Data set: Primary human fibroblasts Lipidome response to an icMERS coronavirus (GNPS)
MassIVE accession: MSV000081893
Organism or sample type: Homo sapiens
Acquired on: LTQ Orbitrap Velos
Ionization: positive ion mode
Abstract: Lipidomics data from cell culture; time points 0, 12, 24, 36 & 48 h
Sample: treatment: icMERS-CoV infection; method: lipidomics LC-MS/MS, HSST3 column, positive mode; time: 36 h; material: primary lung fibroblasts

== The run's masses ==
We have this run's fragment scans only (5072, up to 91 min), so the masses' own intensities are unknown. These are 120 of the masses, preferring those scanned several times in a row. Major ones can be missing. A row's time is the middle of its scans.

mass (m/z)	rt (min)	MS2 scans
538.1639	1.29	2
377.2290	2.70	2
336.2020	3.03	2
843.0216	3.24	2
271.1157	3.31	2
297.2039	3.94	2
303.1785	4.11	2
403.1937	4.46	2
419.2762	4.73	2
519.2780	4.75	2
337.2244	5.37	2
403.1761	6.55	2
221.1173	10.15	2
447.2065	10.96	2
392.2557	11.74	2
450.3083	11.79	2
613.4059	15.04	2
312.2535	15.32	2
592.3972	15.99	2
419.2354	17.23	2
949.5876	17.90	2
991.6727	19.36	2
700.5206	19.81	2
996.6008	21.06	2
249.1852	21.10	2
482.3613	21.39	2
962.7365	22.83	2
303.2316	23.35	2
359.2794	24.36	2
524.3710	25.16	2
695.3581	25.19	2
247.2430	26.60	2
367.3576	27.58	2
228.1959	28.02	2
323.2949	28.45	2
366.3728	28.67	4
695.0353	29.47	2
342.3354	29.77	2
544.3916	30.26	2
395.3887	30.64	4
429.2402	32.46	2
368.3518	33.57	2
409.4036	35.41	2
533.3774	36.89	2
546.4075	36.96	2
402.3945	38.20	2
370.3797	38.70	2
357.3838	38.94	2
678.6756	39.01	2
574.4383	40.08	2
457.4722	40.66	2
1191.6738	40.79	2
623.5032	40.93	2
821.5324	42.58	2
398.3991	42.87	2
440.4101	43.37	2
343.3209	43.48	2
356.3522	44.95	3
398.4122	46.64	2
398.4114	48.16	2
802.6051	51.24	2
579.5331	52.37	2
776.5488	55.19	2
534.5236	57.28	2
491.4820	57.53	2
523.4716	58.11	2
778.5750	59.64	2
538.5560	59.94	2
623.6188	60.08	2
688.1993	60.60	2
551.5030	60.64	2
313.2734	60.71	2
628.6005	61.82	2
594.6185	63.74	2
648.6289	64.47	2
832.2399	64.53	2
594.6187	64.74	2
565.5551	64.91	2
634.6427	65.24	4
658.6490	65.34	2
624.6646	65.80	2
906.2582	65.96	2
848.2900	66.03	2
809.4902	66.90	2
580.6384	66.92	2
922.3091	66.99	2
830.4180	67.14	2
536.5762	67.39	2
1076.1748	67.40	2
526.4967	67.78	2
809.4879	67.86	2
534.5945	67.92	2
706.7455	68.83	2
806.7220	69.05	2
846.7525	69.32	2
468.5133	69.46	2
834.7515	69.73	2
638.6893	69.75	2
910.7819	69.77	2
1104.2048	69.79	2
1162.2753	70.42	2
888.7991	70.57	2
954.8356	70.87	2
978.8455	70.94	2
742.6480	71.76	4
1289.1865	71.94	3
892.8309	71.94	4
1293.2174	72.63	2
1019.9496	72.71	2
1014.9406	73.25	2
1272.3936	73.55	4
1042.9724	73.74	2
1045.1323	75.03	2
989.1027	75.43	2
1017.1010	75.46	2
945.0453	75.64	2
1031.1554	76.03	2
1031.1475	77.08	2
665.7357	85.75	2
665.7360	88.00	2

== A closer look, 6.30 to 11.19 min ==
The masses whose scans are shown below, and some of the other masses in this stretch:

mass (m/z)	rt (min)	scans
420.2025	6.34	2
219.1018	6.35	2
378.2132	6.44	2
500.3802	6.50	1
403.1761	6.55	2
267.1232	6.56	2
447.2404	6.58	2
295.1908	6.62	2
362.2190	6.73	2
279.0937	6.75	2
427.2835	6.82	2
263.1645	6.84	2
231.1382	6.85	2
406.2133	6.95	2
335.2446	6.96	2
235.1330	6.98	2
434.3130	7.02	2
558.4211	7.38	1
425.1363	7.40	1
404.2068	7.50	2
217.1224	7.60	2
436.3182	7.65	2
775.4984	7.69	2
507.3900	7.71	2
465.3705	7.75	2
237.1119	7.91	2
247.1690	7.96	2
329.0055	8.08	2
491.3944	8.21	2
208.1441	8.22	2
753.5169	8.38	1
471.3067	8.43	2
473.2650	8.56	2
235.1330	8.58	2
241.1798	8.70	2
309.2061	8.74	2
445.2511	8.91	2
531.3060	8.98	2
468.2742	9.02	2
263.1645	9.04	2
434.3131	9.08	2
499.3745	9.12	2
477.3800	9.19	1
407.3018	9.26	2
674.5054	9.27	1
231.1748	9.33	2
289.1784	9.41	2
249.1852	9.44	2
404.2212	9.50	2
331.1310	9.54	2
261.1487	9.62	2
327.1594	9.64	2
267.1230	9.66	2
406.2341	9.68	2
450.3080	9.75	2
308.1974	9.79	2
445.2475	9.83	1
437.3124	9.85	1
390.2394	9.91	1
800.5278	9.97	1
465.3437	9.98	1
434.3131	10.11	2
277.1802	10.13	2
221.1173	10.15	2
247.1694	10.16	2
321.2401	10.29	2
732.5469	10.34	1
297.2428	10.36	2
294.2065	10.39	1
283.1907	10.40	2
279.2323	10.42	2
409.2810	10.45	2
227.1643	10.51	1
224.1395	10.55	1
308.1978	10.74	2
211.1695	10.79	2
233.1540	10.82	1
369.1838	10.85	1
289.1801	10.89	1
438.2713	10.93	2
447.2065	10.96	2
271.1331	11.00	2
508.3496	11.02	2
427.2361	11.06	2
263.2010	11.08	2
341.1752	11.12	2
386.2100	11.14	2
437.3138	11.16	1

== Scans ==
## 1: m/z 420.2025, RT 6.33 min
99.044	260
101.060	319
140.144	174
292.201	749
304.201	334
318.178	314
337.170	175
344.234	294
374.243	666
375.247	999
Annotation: Fragments with one fitting formula: 140.144 C9H18N+.

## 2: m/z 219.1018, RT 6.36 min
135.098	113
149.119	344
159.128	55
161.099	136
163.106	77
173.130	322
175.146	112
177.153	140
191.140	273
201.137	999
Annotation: Ion formula probably C13H15O3+. This scan alone may not settle the call. Much of the strong signal is not assigned to this ion.

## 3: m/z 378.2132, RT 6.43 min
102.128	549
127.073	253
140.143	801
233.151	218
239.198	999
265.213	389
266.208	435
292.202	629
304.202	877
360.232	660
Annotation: Fragments with one fitting formula: 140.143 C9H18N+, 102.128 C6H16N+.

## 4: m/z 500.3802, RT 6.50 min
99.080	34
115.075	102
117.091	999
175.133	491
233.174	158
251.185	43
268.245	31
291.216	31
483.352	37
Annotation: Likely PPG (8), CC(O)COC(C)COC(C)COC(C)COC(C)COC(C)COC(C)COC(C)CO (C24H50O9, [M+NH4]+). Class: Organooxygen compounds.
Possible structures for C24H50O9 [M+NH4]+ (probability): PPG (8), CC(O)COC(C)COC(C)COC(C)COC(C)COC(C)COC(C)COC(C)CO, p=0.77 | OCCCOCCCOCCCOCCCOCCCOCCCOCCCOCCCO, p=0.05 | CC(O)COC(C)COC(C)COC(C)COCC(C)OCC(C)OCC(C)OCC(C)O, p=0.04 | something else, p=0.14
Assigned peaks: 251.185: C12H27O5+ | 233.174: C12H25O4+ | 175.133: C9H19O3+ | 117.091: C6H13O2+ | 115.075: C6H11O2+

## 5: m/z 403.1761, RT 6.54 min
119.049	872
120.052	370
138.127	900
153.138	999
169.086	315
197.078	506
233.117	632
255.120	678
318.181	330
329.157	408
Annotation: Fragments with one fitting formula: 153.138 C9H17N2+, 138.127 C9H16N+.

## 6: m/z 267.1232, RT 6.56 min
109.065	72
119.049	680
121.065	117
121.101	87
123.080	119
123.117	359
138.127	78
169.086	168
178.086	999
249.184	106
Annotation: Ion formula probably C14H19O5+.
Assigned peaks: 169.086: C9H13O3+ | 123.117: C9H15+ | 123.080: C8H11O+ | 121.101: C9H13+ | 121.065: C8H9O+ | 119.049: C8H7O+ | 109.065: C7H9O+

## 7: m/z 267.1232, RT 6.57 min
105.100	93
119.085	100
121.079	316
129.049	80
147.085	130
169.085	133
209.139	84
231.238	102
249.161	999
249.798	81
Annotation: Ion formula probably C14H19O5+. This scan alone may not settle the call. Much of the strong signal is not assigned to this ion.

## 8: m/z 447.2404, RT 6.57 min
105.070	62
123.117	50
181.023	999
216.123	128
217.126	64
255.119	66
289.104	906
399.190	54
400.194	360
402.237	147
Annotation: Fragments with one fitting formula: 123.117 C9H15+, 105.070 C8H9+.

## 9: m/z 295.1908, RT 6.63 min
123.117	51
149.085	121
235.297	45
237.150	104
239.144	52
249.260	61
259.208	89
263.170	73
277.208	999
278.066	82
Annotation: Ion formula probably C17H27O4+. This scan alone may not settle the call. Much of the strong signal is not assigned to this ion.

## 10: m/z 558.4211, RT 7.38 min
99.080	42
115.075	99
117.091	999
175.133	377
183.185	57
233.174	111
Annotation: Tentatively PPG (9), CC(O)COC(C)COC(C)COC(C)COC(C)COC(C)COC(C)COC(C)COC(C)CO (C27H56O10, [M+NH4]+). Class: Organooxygen compounds.
Possible structures for C27H56O10 [M+NH4]+ (probability): PPG (9), CC(O)COC(C)COC(C)COC(C)COC(C)COC(C)COC(C)COC(C)COC(C)CO, p=0.67 | something else, p=0.33
Assigned peaks: 233.174: C12H25O4+ | 175.133: C9H19O3+ | 117.091: C6H13O2+ | 115.075: C6H11O2+ | 99.080: C6H11O+

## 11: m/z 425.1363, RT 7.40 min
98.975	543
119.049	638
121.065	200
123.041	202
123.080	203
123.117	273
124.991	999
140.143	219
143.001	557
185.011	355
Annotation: Fragments with one fitting formula: 140.143 C9H18N+, 123.117 C9H15+.

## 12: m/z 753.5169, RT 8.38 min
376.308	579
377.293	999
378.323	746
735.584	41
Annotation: Candidate ion formulas, none certain: C41H74N2O8P+ 0.10.

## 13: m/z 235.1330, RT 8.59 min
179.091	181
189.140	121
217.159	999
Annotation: The ion is C14H19O3+. This scan alone may not settle the call. Much of the strong signal is not assigned to this ion.

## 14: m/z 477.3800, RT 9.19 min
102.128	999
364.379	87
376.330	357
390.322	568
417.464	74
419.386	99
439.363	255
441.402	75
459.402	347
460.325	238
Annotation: Fragments with one fitting formula: 102.128 C6H16N+. Candidate ion formulas, none certain: C27H49N4O3+ 0.16.

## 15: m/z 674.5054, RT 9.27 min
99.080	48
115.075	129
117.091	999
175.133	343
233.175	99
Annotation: [M+NH4]+ of C33H68O12; probably PPG (11), CC(O)COC(C)COC(C)COC(C)COC(C)COC(C)COC(C)COC(C)COC(C)COC(C)COC(C)CO or a near isomer. Class: Organooxygen compounds.
Possible structures for C33H68O12 [M+NH4]+ (probability): PPG (11), CC(O)COC(C)COC(C)COC(C)COC(C)COC(C)COC(C)COC(C)COC(C)COC(C)COC(C)CO, p=0.36 | something else, p=0.64
Assigned peaks: 233.175: C12H25O4+ | 175.133: C9H19O3+ | 117.091: C6H13O2+ | 115.075: C6H11O2+ | 99.080: C6H11O+

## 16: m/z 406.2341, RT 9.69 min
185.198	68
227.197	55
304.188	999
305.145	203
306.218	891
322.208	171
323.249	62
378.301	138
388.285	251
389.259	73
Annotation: Likely formula C21H31N3O5 ([M+H]+, ion C21H32N3O5+). This scan alone may not settle the call.
Assigned peaks: 306.218: C17H28N3O2+ | 304.188: C13H26N3O5+

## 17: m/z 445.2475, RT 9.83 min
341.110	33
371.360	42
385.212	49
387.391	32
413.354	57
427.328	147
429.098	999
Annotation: Reads as siloxane background ion. This scan alone may not settle the call.

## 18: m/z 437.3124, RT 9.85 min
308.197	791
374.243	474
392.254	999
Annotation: Ion formula probably C23H41N4O4+.
Assigned peaks: 392.254: C21H34N3O4+ | 374.243: C21H32N3O3+ | 308.197: C16H26N3O3+

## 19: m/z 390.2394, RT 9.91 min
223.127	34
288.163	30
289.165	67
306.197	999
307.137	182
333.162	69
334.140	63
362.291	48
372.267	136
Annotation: Candidate ion formulas, none certain: C21H32N3O4+ 0.10.

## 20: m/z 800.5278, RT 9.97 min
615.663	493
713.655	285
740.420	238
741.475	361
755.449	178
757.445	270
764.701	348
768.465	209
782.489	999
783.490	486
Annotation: Ion formula probably C42H70N7O8+. This ion alone may not settle the call.

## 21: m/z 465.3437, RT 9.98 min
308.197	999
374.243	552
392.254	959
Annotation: Candidate ion formulas, none certain: C25H45N4O4+ 0.31.

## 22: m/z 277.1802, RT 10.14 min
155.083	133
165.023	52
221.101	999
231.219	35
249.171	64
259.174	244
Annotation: The ion is C17H25O3+. This scan alone may not settle the call. Much of the strong signal is not assigned to this ion.

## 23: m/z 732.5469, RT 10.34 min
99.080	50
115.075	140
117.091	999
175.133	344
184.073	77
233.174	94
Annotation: Likely PPG (12), CC(O)COC(C)COC(C)COC(C)COC(C)COC(C)COC(C)COC(C)COC(C)COC(C)COC(C)COC(C)CO (C36H74O13, [M+NH4]+). Class: Organooxygen compounds.
Possible structures for C36H74O13 [M+NH4]+ (probability): PPG (12), CC(O)COC(C)COC(C)COC(C)COC(C)COC(C)COC(C)COC(C)COC(C)COC(C)COC(C)COC(C)CO, p=0.89 | something else, p=0.11
Assigned peaks: 233.174: C12H25O4+ | 175.133: C9H19O3+ | 117.091: C6H13O2+ | 115.075: C6H11O2+ | 99.080: C6H11O+

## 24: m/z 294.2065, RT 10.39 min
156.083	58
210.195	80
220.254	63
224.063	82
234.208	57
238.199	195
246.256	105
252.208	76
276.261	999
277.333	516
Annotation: Ion formula probably C17H28NO3+. Much of the strong signal is not assigned to this ion.

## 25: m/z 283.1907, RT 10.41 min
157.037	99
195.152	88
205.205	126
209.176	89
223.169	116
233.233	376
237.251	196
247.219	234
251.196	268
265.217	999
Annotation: Ion formula probably C16H27O4+. This scan alone may not settle the call. Much of the strong signal is not assigned to this ion.

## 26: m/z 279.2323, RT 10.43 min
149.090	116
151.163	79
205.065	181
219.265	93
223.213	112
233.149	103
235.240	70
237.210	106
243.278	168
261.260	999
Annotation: The ion is C18H31O2+. This scan alone may not settle the call. Much of the strong signal is not assigned to this ion.

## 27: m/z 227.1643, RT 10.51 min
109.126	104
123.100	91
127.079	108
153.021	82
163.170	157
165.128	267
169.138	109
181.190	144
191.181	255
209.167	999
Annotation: Ion formula probably C13H23O3+. This scan alone may not settle the call. Much of the strong signal is not assigned to this ion.

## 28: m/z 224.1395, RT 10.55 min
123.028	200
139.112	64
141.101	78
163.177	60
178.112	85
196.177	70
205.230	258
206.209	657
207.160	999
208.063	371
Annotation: Ion formula probably C11H18N3O2+. This scan alone may not settle the call. Much of the strong signal is not assigned to this ion.

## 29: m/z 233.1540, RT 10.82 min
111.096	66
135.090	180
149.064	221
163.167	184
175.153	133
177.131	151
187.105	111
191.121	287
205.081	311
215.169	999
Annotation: Ion formula probably C15H21O2+. This scan alone may not settle the call. Much of the strong signal is not assigned to this ion.

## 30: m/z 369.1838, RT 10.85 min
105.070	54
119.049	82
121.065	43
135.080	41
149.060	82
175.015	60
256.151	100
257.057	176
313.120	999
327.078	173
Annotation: Precursor loses C4H8 to 313.120. Fragments with one fitting formula: 105.070 C8H9+.

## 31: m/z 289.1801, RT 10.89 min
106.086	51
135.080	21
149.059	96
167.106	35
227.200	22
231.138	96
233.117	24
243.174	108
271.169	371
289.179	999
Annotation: Likely formula C18H24O3 ([M+H]+, ion C18H25O3+).
Assigned peaks: 289.179: precursor | 271.169: C18H23O2+ | 243.174: C17H23O+ | 233.117: C14H17O3+ | 231.138: C15H19O2+ | 167.106: C10H15O2+ | 149.059: C9H9O2+ | 135.080: C9H11O+

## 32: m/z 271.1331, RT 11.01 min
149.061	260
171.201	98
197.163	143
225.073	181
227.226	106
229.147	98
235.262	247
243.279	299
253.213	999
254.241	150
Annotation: The ion is C17H19O3+. This scan alone may not settle the call. Much of the strong signal is not assigned to this ion.

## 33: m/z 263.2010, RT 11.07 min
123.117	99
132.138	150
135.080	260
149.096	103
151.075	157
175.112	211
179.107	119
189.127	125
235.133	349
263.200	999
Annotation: Ion formula probably C17H27O2+.
Assigned peaks: 263.200: precursor | 189.127: C13H17O+ | 179.107: C11H15O2+ | 175.112: C12H15O+ | 151.075: C9H11O2+ | 149.096: C10H13O+ | 135.080: C9H11O+ | 123.117: C9H15+

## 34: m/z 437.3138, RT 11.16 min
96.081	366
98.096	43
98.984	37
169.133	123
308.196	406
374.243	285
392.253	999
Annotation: Ion formula probably C23H41N4O4+.
Assigned peaks: 392.253: C21H34N3O4+ | 374.243: C21H32N3O3+ | 308.196: C16H26N3O3+ | 169.133: C9H17N2O+ | 98.096: C6H12N+ | 96.081: C6H10N+

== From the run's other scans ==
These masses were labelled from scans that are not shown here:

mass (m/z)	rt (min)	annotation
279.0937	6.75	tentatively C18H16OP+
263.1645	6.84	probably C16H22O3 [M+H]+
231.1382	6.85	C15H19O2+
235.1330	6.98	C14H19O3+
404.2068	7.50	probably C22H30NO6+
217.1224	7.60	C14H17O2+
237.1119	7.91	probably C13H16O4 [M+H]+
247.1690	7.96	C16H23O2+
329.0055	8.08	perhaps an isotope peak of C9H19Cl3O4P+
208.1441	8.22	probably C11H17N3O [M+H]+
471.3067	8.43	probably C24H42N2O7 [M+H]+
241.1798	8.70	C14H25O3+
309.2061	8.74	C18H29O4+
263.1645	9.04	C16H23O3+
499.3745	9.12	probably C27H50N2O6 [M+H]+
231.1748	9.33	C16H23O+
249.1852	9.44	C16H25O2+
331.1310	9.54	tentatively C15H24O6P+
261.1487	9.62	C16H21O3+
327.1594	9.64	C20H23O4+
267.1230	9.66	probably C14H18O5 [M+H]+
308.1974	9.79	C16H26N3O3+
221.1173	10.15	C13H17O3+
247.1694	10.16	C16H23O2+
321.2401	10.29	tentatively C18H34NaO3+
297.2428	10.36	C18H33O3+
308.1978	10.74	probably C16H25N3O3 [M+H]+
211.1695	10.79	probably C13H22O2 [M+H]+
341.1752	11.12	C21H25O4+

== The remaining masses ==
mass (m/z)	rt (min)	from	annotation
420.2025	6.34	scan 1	unlabelled
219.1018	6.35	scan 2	tentatively C13H15O3+ (the spectrum may be mixed)
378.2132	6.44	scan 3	unlabelled
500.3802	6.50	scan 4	likely PPG (8), C24H50O9 [M+NH4]+, usually a lab contaminant
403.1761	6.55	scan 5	unlabelled
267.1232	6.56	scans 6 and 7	tentatively C14H19O5+
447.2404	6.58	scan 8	unlabelled
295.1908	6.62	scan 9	tentatively C17H27O4+ (the spectrum may be mixed)
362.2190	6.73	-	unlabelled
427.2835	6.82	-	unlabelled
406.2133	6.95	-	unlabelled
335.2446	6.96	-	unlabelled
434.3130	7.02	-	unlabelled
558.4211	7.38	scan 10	tentatively PPG (9), C27H56O10 [M+NH4]+, usually a lab contaminant
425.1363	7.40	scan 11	unlabelled
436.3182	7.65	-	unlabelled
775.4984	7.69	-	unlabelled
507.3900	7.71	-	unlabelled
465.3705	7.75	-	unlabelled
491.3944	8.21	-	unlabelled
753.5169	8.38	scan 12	unlabelled
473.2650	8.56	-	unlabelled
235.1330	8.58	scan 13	probably C14H19O3+ (the spectrum may be mixed)
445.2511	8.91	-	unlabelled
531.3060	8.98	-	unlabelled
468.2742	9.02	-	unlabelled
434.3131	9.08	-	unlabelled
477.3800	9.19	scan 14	unlabelled
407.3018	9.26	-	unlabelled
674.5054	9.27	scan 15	likely PPG (11) or an isomer, C33H68O12 [M+NH4]+, usually a lab contaminant
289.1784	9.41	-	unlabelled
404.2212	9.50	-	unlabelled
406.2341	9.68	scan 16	probably C21H31N3O5 [M+H]+
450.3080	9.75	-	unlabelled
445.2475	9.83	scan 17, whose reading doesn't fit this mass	unlabelled
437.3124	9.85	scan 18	tentatively C23H41N4O4+
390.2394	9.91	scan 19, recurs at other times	unlabelled (perhaps background, or a peak's tail)
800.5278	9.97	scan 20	tentatively C42H70N7O8+
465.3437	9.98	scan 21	unlabelled
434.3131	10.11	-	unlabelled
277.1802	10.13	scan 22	probably C17H25O3+ (the spectrum may be mixed)
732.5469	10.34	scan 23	likely PPG (12), C36H74O13 [M+NH4]+, usually a lab contaminant
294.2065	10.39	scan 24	tentatively C17H28NO3+ (the spectrum may be mixed)
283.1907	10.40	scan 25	tentatively C16H27O4+ (the spectrum may be mixed)
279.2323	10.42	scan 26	probably C18H31O2+ (the spectrum may be mixed)
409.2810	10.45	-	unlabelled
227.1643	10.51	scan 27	tentatively C13H23O3+ (the spectrum may be mixed)
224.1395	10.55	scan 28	tentatively C11H18N3O2+ (the spectrum may be mixed)
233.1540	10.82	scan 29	tentatively C15H21O2+ (the spectrum may be mixed)
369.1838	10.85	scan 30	unlabelled
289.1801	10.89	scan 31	probably C18H24O3 [M+H]+
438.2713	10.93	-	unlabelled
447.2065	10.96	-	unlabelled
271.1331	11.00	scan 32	probably C17H19O3+ (the spectrum may be mixed)
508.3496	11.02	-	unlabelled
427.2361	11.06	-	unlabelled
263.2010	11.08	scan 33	tentatively C17H27O2+
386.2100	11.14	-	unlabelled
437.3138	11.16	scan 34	tentatively C23H41N4O4+